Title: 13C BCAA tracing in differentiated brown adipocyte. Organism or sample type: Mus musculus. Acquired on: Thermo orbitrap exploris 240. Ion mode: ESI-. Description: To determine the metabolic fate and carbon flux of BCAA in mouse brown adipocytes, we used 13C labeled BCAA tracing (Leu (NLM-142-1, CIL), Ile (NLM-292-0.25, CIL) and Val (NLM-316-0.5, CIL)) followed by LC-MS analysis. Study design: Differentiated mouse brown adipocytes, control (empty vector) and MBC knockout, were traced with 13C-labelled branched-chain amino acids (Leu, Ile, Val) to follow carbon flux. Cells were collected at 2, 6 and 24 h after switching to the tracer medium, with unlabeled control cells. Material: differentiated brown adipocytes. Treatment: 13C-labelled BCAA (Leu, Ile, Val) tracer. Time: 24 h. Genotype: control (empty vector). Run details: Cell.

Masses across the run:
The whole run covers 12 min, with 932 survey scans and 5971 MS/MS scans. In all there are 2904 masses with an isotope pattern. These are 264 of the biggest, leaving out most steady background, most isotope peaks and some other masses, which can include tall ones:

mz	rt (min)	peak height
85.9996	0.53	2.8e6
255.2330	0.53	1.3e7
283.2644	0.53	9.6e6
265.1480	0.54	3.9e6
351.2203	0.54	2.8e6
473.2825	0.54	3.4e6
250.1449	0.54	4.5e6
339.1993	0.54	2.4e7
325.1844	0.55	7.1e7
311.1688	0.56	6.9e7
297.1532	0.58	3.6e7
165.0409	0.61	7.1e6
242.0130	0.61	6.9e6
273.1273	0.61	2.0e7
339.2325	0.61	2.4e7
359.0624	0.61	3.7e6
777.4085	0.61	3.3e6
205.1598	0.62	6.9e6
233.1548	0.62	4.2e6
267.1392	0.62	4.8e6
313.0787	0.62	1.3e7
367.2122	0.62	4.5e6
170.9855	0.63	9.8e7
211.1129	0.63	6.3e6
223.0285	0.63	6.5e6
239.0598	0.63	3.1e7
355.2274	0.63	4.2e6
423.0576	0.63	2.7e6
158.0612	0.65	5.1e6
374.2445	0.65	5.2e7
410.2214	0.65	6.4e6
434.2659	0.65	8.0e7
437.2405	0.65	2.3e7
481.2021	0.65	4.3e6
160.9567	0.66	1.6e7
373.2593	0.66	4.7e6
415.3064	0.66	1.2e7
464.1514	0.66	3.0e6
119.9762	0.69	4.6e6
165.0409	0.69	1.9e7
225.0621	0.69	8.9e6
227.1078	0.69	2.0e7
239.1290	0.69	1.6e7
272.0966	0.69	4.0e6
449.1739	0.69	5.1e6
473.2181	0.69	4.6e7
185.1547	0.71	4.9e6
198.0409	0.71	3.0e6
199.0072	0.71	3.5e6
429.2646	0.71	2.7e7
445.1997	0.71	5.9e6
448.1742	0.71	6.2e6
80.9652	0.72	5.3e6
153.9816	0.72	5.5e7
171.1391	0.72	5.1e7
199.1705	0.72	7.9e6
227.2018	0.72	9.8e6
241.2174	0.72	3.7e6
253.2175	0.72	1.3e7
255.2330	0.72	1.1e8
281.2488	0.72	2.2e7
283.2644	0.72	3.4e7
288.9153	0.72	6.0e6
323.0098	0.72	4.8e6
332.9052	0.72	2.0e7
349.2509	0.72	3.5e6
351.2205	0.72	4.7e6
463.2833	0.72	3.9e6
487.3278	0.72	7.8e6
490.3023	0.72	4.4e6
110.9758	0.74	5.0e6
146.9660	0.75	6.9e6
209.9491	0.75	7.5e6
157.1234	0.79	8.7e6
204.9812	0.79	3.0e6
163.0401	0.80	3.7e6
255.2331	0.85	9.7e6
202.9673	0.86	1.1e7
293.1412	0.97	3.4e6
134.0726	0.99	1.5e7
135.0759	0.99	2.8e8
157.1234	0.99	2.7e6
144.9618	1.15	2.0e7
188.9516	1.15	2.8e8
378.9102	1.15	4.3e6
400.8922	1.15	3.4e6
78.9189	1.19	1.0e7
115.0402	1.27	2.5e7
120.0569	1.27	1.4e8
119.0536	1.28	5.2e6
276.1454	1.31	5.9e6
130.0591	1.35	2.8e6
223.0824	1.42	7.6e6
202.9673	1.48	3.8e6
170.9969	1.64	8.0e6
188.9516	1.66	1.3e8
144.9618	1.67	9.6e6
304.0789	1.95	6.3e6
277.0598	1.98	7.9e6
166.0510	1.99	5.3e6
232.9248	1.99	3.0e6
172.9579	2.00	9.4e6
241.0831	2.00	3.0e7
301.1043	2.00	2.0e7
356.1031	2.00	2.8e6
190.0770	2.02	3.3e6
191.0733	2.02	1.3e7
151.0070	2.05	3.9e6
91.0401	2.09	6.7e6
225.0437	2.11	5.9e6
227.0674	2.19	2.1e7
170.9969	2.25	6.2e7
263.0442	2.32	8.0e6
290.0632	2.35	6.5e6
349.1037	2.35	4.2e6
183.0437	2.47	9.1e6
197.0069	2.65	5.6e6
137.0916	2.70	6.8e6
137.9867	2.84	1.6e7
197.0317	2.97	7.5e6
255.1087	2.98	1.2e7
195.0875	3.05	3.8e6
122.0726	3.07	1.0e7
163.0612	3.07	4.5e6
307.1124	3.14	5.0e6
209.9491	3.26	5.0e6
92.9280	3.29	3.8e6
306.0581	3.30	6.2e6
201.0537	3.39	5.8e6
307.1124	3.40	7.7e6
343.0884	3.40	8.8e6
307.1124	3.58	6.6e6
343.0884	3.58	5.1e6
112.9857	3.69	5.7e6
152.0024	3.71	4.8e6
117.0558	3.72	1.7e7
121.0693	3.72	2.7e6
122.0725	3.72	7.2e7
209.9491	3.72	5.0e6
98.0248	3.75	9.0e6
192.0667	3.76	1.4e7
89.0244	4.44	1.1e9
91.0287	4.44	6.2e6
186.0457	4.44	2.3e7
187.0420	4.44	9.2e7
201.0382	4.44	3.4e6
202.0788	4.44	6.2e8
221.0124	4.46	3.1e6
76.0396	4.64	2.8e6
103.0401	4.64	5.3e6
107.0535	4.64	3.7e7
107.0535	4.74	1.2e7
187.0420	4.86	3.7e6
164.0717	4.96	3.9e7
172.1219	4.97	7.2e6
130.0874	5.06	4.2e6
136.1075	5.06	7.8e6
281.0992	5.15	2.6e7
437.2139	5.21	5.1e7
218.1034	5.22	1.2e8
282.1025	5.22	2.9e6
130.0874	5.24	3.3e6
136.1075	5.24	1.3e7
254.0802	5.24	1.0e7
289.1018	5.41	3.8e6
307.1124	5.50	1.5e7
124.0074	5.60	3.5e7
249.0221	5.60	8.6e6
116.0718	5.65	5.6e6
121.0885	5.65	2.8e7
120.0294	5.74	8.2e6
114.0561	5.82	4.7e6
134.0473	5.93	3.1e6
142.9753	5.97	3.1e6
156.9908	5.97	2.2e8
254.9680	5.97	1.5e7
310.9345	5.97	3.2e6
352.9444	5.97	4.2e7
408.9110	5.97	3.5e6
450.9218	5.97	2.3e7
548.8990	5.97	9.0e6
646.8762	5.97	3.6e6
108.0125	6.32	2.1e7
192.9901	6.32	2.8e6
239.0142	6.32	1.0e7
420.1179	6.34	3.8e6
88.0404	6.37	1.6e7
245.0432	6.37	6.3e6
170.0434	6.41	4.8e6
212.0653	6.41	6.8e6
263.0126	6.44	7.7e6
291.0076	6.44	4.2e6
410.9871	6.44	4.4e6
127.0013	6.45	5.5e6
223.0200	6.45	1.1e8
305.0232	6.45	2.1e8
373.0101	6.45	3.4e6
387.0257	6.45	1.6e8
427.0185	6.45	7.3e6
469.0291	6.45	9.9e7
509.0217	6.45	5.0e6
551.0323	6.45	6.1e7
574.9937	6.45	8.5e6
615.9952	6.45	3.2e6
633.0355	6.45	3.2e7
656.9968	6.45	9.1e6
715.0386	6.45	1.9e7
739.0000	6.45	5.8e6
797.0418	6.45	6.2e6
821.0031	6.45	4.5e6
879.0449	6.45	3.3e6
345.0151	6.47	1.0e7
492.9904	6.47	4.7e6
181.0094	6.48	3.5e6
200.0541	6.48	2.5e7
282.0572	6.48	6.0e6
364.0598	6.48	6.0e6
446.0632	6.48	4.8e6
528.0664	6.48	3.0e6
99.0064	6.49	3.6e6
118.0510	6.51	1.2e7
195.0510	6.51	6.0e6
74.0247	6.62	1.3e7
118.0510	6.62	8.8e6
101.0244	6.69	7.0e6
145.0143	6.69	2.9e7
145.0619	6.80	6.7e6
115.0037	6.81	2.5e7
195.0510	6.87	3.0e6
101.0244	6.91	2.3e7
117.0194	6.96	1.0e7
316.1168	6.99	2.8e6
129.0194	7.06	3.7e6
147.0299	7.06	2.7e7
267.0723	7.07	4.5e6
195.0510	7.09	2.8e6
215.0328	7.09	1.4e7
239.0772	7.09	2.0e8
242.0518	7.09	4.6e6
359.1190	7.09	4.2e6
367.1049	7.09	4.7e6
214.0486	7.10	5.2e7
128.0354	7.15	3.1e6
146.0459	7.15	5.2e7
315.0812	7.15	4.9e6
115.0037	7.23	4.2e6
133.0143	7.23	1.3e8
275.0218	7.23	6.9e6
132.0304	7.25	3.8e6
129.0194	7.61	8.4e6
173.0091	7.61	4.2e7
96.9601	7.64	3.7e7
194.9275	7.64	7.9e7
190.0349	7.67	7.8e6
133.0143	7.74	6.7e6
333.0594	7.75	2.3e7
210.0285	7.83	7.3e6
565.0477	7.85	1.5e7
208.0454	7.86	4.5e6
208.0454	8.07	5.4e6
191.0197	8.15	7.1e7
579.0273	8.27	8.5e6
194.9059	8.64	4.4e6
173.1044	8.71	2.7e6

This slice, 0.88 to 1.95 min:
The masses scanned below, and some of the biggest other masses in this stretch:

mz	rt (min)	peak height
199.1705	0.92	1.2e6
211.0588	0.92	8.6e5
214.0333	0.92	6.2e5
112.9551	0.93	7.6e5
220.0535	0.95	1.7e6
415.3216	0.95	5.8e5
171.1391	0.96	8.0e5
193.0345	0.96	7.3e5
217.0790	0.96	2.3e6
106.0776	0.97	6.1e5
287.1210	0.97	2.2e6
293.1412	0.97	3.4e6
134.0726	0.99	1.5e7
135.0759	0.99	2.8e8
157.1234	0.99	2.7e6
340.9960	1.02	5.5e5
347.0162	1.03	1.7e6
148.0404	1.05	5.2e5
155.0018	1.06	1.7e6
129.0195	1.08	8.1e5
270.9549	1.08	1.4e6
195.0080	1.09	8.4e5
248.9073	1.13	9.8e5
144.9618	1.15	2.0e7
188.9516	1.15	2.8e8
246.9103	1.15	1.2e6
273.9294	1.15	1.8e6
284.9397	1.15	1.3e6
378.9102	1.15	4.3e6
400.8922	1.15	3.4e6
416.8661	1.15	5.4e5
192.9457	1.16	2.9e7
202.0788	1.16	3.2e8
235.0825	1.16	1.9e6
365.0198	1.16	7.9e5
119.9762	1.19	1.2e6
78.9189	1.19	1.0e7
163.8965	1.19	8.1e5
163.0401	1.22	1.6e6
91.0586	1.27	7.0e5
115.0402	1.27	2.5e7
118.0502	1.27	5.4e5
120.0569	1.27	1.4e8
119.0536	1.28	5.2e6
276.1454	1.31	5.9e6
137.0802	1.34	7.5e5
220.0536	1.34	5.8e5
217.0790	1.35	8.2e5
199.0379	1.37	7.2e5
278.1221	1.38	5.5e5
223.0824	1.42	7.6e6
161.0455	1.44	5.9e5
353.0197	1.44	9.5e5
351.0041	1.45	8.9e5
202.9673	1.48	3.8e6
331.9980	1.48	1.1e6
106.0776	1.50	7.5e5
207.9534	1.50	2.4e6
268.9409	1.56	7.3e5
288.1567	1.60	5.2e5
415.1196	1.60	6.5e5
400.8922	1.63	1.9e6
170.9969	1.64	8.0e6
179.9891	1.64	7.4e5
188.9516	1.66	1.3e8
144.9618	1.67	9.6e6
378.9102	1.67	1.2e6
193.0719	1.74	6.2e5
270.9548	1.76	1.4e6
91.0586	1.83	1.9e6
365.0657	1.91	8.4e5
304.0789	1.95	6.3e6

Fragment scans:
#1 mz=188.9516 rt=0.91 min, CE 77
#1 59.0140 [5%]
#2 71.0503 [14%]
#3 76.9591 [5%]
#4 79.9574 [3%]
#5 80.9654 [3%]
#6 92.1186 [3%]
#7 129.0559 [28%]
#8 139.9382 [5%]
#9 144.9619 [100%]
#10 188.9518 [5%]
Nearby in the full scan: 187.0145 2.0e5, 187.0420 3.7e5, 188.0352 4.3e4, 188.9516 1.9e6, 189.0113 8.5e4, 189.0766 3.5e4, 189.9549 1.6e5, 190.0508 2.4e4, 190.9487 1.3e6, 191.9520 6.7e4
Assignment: C7H3Cl2O2-; most likely C7H4Cl2O2 as [M-H]-. No structure assigned. Class: Benzene and substituted derivatives.
Possible structures for C7H4Cl2O2 [M-H]- (probability):
- 2,4-Dichlorobenzoic acid, O=C(O)c1ccc(Cl)cc1Cl: 0.44
- 2,6-dichlorobenzoic acid, O=C(O)c1c(Cl)cccc1Cl: 0.11
- 3,4-dichlorobenzoic acid, O=C(O)c1ccc(Cl)c(Cl)c1: 0.06
- 2,5-dichlorobenzoic acid, O=C(O)c1cc(Cl)ccc1Cl: 0.06
- 2,3-dichlorobenzoic acid, O=C(O)c1cccc(Cl)c1Cl: 0.04
- not listed: 0.29
Annotated peaks:
- 144.9619 C6H3Cl2- loss of CO2
- 188.9518 C7H3Cl2O2- (precursor)

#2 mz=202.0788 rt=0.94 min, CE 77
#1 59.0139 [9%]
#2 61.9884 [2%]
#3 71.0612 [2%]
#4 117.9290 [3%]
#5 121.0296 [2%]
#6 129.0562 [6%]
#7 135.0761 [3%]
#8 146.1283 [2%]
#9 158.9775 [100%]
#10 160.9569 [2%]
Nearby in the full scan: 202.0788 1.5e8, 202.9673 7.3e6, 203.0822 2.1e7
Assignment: No annotation.

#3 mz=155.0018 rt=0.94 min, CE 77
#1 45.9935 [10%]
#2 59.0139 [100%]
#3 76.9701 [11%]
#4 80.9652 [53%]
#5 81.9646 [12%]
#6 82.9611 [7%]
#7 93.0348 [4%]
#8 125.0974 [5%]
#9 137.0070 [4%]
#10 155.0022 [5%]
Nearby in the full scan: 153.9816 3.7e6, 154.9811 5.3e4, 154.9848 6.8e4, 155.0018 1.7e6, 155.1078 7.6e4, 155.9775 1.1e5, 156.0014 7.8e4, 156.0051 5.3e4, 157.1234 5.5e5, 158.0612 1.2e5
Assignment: Ion formula probably C3H7O5S-. The call may need more than this one scan.
Annotated peaks:
- 59.0139 C2H3O2- loss of CH4O3S
- 76.9701 CHO2S- loss of C2H6O3
- 80.9652 HO3S- loss of C3H6O2
- 155.0022 C3H7O5S- (precursor)

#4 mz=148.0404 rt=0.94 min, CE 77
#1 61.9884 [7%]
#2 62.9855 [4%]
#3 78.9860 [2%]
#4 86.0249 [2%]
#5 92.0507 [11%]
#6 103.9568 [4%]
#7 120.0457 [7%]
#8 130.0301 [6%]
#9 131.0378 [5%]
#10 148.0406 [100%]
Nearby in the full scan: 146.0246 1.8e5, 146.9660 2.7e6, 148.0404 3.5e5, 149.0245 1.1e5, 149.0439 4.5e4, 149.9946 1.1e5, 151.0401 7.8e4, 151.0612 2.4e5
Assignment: Composition C8H6NO2-; not identified further.
Annotated peaks:
- 92.0507 C6H6N- loss of C2O2
- 120.0457 C7H6NO- loss of CO
- 131.0378 C8H5NO-•
- 148.0406 C8H6NO2- (precursor)

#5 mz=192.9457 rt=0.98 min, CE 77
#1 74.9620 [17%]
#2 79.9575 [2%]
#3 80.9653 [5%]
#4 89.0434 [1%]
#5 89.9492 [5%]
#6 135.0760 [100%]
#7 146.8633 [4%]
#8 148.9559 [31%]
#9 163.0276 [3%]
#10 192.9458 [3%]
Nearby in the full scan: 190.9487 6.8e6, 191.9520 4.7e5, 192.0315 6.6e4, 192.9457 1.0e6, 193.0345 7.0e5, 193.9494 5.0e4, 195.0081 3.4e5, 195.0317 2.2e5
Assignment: Likely inorganic or metal-containing ion.

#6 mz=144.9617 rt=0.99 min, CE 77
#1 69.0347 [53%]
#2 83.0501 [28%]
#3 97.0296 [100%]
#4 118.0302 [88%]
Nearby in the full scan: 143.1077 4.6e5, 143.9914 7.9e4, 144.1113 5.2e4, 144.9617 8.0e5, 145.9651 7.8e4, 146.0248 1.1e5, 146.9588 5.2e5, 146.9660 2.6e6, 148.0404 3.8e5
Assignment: Appears at about the same time as scan 1, which has this ion among its fragments, so it may be a piece broken off in the ion source. Going by this scan only: Composition C6H3Cl2-; not identified further. Possibly formed in the source. Much of the strong signal is not assigned to this ion.

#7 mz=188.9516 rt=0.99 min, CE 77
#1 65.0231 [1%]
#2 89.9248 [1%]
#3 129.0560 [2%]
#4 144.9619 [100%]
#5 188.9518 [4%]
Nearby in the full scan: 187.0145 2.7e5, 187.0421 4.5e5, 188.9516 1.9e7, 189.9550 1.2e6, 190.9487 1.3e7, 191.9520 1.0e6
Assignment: C7H3Cl2O2-; most likely C7H4Cl2O2 as [M-H]-. No structure assigned.
Possible structures for C7H4Cl2O2 [M-H]- (probability):
- 2,4-Dichlorobenzoic acid, O=C(O)c1ccc(Cl)cc1Cl: 0.41
- 3,4-dichlorobenzoic acid, O=C(O)c1ccc(Cl)c(Cl)c1: 0.15
- 2,5-dichlorobenzoic acid, O=C(O)c1cc(Cl)ccc1Cl: 0.13
- not listed: 0.31
Annotated peaks:
- 144.9619 C6H3Cl2- loss of CO2
- 188.9518 C7H3Cl2O2- (precursor)

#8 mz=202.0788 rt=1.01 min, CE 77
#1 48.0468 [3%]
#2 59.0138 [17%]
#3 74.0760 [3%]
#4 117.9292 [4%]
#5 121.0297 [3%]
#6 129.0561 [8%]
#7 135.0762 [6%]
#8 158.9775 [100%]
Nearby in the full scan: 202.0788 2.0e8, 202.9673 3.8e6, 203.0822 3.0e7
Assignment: No annotation.

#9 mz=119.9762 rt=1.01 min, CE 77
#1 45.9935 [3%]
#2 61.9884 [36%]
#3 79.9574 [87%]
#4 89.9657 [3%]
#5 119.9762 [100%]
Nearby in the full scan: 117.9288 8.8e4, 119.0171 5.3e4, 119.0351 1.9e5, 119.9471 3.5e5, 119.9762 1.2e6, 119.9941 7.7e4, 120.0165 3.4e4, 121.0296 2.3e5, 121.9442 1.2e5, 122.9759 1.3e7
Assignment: Composition C2H2NO3S-; not identified further.

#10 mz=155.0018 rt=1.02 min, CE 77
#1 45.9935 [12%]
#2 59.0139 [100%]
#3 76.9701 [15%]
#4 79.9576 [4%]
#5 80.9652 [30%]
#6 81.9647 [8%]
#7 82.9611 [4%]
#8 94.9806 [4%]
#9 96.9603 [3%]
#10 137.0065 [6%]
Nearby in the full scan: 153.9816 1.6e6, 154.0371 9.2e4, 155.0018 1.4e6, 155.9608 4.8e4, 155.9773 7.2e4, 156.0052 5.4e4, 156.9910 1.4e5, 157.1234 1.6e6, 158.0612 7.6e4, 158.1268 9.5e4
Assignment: Ion formula probably C3H7O5S-. Another ion of the same compound would help confirm this.
Annotated peaks:
- 59.0139 C2H3O2- loss of CH4O3S
- 76.9701 CHO2S- loss of C2H6O3
- 80.9652 HO3S- loss of C3H6O2

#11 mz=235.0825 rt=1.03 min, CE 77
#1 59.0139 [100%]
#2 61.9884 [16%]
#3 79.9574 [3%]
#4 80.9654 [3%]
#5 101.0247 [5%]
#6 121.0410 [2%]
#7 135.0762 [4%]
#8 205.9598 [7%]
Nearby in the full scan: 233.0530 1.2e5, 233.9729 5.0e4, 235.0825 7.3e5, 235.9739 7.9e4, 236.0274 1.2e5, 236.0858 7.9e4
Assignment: Composition C9H15O7-; not identified further.
Annotated peaks:
- 59.0139 C2H3O2-
- 101.0247 C4H5O3-

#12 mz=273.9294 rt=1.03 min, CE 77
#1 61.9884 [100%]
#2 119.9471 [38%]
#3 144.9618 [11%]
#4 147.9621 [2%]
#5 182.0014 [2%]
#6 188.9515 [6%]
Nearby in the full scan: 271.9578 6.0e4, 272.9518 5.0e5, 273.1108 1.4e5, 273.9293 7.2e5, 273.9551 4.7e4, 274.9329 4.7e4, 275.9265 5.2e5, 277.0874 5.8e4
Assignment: Likely inorganic or metal-containing ion.

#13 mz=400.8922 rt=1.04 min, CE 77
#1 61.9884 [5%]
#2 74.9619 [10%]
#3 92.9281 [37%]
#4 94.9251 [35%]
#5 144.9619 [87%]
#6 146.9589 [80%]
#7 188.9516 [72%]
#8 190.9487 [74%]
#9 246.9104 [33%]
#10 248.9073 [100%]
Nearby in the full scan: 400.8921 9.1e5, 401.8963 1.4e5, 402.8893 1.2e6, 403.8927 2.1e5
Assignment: Appears at about the same time as scan 1, and together they fit one molecule, C7H4Cl2O2, as [M-H]- there and [2M+Na-2H]- here. From this scan alone: Likely inorganic or metal-containing ion.

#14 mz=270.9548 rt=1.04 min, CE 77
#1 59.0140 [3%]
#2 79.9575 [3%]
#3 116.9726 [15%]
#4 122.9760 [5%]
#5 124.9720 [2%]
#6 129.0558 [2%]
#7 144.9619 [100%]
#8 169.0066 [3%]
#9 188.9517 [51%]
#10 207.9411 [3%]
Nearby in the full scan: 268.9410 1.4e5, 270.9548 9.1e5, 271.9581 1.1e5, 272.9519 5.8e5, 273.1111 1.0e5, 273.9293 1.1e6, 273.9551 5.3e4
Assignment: C9H6Cl2NaO4-; most likely C8H6Cl2O2 as [M-H+HCOONa]-. No structure assigned. Another ion of the same compound would help confirm this.
Annotated peaks:
- 116.9726 C2H3ClNaO2-
- 144.9619 C6H3Cl2-
- 188.9517 C7H3Cl2O2- loss of C2H3NaO2

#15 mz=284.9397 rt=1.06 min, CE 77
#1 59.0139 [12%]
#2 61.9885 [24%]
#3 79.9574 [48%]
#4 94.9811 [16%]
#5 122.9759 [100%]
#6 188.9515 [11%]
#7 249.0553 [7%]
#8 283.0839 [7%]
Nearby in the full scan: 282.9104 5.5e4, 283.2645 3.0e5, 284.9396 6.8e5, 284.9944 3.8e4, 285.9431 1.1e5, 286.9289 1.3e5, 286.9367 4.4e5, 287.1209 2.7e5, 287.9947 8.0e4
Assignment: Ion formula probably C8H7Cl2O5S-.
Annotated peaks:
- 59.0139 C2H3O2-
- 94.9811 CH3O3S-
- 122.9759 C2H3O4S-
- 188.9515 C7H3Cl2O2- loss of CH4O3S

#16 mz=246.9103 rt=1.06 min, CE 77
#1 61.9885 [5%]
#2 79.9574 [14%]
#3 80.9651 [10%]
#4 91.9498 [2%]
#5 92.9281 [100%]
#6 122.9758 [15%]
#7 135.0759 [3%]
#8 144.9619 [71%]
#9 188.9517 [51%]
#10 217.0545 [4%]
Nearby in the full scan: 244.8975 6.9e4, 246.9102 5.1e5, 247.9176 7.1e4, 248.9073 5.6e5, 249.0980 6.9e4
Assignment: Likely inorganic or metal-containing ion.

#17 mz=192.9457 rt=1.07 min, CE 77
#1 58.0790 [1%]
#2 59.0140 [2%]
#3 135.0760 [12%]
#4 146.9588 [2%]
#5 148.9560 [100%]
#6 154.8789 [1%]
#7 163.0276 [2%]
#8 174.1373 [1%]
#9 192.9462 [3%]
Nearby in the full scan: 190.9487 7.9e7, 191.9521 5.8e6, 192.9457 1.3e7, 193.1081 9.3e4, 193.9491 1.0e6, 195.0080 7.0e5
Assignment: Likely inorganic or metal-containing ion.

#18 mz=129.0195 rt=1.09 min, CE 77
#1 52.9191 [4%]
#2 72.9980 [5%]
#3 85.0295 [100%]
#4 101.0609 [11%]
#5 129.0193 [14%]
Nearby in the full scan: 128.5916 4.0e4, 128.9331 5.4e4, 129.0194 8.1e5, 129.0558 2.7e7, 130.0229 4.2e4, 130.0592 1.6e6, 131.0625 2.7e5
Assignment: C5H5O4-; most likely C5H6O4 as [M-H]-. No structure assigned. The spectrum may be mixed.
Annotated peaks:
- 85.0295 C4H5O2- loss of CO2
- 129.0193 C5H5O4- (precursor)

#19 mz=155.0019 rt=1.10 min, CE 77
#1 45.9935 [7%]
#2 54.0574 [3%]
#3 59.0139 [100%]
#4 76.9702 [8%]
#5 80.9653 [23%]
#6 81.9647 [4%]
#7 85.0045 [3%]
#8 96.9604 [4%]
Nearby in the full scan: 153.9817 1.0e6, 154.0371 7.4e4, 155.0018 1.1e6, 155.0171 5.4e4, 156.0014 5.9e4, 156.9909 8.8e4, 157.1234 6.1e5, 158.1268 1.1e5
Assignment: Tentatively Methanesulfonic acid, CS(=O)(=O)O (CH4O3S, [M+CH3COO]-). Another ion of the same compound would help confirm this.
Annotated peaks:
- 59.0139 C2H3O2- loss of CH4O3S
- 76.9702 CHO2S- loss of C2H6O3
- 80.9653 HO3S- loss of C3H6O2
- 96.9604 HO4S- loss of C3H6O

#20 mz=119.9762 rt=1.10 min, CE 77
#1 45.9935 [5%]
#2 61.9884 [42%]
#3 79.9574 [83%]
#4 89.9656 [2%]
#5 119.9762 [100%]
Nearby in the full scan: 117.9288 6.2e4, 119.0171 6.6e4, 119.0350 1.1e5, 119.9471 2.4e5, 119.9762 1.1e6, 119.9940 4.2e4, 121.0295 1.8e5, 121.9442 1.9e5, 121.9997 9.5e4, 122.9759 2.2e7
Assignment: Composition C2H2NO3S-; not identified further.

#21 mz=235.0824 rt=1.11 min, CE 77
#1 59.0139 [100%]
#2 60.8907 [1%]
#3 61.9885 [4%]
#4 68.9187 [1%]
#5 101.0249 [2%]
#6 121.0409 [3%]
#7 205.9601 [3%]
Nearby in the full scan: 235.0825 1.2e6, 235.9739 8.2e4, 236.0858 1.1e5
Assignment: Composition C9H15O7-; not identified further.
Annotated peaks:
- 59.0139 C2H3O2-

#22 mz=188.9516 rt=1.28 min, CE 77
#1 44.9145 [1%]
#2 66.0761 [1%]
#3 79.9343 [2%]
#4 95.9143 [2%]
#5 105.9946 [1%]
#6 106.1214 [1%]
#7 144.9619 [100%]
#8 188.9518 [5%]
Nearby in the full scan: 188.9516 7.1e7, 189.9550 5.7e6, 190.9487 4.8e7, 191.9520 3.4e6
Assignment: C7H3Cl2O2-; most likely C7H4Cl2O2 as [M-H]-. No structure assigned.
Possible structures for C7H4Cl2O2 [M-H]- (probability):
- 2,4-Dichlorobenzoic acid, O=C(O)c1ccc(Cl)cc1Cl: 0.21
- 2,5-dichlorobenzoic acid, O=C(O)c1cc(Cl)ccc1Cl: 0.07
- 3,4-dichlorobenzoic acid, O=C(O)c1ccc(Cl)c(Cl)c1: 0.07
- 2,6-dichlorobenzoic acid, O=C(O)c1c(Cl)cccc1Cl: 0.04
- 2,3-dichlorobenzoic acid, O=C(O)c1cccc(Cl)c1Cl: 0.03
- not listed: 0.58
Annotated peaks:
- 144.9619 C6H3Cl2- loss of CO2
- 188.9518 C7H3Cl2O2- (precursor)

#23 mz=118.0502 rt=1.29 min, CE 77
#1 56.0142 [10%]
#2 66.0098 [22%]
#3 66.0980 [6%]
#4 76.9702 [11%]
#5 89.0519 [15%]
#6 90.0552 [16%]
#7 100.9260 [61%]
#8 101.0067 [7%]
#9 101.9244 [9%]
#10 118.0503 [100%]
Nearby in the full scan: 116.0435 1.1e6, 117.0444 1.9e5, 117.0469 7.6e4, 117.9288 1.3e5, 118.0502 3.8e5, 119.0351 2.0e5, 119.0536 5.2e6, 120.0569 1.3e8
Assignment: Mass differences fit CO to 90.0552. Low-mass fragments fit 56.0142 C2H2NO-.

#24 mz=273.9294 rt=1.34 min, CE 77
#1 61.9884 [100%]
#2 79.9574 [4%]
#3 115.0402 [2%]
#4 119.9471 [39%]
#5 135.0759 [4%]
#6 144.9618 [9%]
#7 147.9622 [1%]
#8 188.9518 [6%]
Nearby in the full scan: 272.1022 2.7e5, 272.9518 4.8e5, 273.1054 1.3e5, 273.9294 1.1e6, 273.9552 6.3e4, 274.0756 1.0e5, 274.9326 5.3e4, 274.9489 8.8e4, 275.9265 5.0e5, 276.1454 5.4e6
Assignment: Likely inorganic or metal-containing ion.

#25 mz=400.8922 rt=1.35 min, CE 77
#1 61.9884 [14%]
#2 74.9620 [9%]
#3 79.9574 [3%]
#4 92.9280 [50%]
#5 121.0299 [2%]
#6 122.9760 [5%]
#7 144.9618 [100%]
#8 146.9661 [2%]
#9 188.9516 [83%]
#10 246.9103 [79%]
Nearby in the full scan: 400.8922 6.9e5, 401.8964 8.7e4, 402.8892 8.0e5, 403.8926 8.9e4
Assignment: This mass peaks at the same time as that of scan 1, and the two masses fit one molecule, C7H4Cl2O2, as [M-H]- there and [2M+Na-2H]- here. From this scan alone: Likely inorganic or metal-containing ion.

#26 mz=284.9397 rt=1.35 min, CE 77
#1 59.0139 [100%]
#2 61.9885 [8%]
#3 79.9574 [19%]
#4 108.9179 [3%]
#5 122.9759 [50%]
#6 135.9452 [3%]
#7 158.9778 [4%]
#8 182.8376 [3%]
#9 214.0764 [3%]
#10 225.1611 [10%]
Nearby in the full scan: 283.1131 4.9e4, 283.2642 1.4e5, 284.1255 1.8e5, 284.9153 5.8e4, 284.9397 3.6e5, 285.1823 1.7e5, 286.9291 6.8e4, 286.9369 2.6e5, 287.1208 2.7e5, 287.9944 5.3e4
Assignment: Likely inorganic or metal-containing ion. A better scan would help confirm this.

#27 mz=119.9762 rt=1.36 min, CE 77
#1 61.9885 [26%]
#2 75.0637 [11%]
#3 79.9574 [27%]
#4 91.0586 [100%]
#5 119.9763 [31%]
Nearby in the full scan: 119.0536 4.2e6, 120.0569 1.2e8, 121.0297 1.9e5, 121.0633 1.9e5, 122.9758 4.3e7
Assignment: Ion formula probably C2H2NO3S-. The spectrum may be mixed.

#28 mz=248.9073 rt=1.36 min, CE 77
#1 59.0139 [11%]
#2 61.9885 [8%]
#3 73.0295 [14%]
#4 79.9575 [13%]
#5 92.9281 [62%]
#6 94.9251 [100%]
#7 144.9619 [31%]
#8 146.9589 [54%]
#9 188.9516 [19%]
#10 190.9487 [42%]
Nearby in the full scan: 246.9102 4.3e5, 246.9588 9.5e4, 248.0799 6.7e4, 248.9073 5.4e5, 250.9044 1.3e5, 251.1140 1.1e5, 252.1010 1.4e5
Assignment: Likely inorganic or metal-containing ion.

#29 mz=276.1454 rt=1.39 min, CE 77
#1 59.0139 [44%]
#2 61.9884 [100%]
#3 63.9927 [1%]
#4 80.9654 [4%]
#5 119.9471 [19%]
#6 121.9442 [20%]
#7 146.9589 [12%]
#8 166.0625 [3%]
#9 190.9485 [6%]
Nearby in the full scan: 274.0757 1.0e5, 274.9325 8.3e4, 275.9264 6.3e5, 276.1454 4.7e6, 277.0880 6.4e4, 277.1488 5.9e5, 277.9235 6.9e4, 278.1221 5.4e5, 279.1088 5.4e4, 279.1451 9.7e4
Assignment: Low-mass fragments fit 59.0139 C2H3O2-. Ranked ion formulas (unconfirmed): C12H22NO6-, score 0.72.

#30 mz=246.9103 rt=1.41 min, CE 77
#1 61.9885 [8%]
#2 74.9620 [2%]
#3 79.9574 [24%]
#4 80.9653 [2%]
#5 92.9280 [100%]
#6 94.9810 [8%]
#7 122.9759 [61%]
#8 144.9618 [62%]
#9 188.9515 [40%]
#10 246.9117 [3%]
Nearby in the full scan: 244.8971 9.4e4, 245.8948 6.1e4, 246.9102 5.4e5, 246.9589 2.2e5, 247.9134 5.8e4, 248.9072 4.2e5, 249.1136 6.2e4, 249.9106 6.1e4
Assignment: Likely inorganic or metal-containing ion.

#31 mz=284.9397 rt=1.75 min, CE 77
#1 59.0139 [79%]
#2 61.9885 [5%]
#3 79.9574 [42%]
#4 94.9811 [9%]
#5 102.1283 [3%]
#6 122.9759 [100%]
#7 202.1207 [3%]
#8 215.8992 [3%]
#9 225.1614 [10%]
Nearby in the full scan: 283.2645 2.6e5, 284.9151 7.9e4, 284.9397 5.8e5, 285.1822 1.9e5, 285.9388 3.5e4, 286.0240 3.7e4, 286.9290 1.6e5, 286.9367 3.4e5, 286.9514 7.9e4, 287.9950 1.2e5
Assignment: Ranked ion formulas (unconfirmed): C8H7Cl2O5S-, score 0.55. If right, neutral C8H8Cl2O5S, [M-H]-. If C8H7Cl2O5S-: fragment formulas: 122.9759 C2H3O4S-, 94.9811 CH3O3S-, 59.0139 C2H3O2-.

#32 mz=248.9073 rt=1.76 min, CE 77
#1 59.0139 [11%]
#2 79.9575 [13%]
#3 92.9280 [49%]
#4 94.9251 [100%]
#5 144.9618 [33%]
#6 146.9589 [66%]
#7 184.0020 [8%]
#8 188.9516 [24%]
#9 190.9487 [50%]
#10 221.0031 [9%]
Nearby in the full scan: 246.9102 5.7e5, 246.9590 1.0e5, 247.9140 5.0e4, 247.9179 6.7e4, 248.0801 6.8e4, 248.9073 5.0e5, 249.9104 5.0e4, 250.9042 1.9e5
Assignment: Likely inorganic or metal-containing ion.

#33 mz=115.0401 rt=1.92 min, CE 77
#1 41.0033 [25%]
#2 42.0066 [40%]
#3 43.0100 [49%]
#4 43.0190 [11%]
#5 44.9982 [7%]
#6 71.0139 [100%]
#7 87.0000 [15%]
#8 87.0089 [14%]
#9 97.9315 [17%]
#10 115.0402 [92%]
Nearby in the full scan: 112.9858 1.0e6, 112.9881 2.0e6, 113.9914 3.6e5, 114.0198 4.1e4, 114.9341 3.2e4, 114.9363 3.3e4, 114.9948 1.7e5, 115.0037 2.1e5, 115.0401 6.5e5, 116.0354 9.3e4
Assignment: Composition C5H7O3-; not identified further.
Annotated peaks:
- 41.0033 C2HO- loss of C3H6O2
- 43.0190 C2H3O- loss of C3H4O2
- 44.9982 CHO2- loss of C4H6O
- 71.0139 C3H3O2- loss of C2H4O
- 87.0089 C3H3O3- loss of C2H4
- 115.0402 C5H7O3- (precursor)

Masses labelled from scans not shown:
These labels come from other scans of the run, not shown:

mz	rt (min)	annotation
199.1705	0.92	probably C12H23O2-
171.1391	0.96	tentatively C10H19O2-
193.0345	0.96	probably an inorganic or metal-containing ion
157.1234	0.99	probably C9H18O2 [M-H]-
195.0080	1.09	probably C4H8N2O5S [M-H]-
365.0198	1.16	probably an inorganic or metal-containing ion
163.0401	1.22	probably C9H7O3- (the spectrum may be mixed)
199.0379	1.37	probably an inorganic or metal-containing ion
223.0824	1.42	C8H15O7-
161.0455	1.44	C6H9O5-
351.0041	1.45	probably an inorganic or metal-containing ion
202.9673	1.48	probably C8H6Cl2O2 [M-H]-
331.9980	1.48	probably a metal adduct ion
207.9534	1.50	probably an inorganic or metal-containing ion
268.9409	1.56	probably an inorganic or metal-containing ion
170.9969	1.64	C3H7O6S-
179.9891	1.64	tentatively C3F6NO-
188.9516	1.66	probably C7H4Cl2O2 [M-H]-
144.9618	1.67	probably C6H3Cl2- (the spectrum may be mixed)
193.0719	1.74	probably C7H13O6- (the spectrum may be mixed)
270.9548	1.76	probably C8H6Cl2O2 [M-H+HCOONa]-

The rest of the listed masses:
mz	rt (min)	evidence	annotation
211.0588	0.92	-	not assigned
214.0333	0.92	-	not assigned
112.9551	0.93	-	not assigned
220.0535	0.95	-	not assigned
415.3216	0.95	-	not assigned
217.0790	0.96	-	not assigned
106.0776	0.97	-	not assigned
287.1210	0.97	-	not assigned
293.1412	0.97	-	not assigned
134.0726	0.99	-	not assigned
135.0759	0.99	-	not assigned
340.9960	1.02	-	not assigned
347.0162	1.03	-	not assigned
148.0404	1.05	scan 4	C8H6NO2-
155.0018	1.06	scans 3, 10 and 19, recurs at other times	tentatively Methanesulfonic acid, CH4O3S [M+CH3COO]-, usually a lab contaminant (perhaps background, or a peak's tail)
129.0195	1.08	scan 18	probably C5H6O4 [M-H]- (the spectrum may be mixed)
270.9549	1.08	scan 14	probably C8H6Cl2O2 [M-H+HCOONa]-
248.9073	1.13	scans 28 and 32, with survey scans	probably an isotope peak of 246.9103
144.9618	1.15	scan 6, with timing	C6H3Cl2-, probably an in-source fragment of the molecule that gives 188.9516 (C7H4Cl2O2)
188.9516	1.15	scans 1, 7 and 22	probably C7H4Cl2O2 [M-H]-
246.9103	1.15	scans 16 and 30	probably an inorganic or metal-containing ion
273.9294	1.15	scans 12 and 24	probably an inorganic or metal-containing ion
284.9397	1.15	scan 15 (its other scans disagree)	tentatively C8H7Cl2O5S-
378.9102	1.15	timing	probably [2M-H]- of the molecule that gives 188.9516 (C7H4Cl2O2)
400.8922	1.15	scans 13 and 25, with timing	probably [2M+Na-2H]- of the molecule that gives 188.9516 (C7H4Cl2O2)
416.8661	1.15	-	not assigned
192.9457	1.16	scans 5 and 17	probably an inorganic or metal-containing ion
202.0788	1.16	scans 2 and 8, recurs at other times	not assigned (perhaps background, or a peak's tail)
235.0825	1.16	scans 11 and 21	C9H15O7-
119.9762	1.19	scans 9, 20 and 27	C2H2NO3S-
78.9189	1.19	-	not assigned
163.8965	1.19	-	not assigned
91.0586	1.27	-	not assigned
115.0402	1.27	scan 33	C5H7O3-
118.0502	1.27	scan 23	not assigned
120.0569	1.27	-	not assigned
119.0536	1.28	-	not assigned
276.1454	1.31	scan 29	not assigned
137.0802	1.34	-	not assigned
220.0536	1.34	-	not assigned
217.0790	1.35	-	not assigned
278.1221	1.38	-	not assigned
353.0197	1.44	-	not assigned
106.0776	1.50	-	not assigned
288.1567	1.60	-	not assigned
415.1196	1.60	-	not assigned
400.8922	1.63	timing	probably [2M+Na-2H]- of the molecule that gives 188.9516 (C7H4Cl2O2)
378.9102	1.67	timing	probably [2M-H]- of the molecule that gives 188.9516 (C7H4Cl2O2)
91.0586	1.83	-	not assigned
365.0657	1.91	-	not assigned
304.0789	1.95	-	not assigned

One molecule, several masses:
- At 1.15 min, 4 masses probably come from one molecule, C7H4Cl2O2: 188.9516 [M-H]-, 378.9102 [2M-H]-, 400.8922 [2M+Na-2H]- and 144.9618 fragment.
- At 1.66 min, 3 masses probably come from one molecule, C7H4Cl2O2: 188.9516 [M-H]-, 378.9102 [2M-H]- and 400.8922 [2M+Na-2H]-.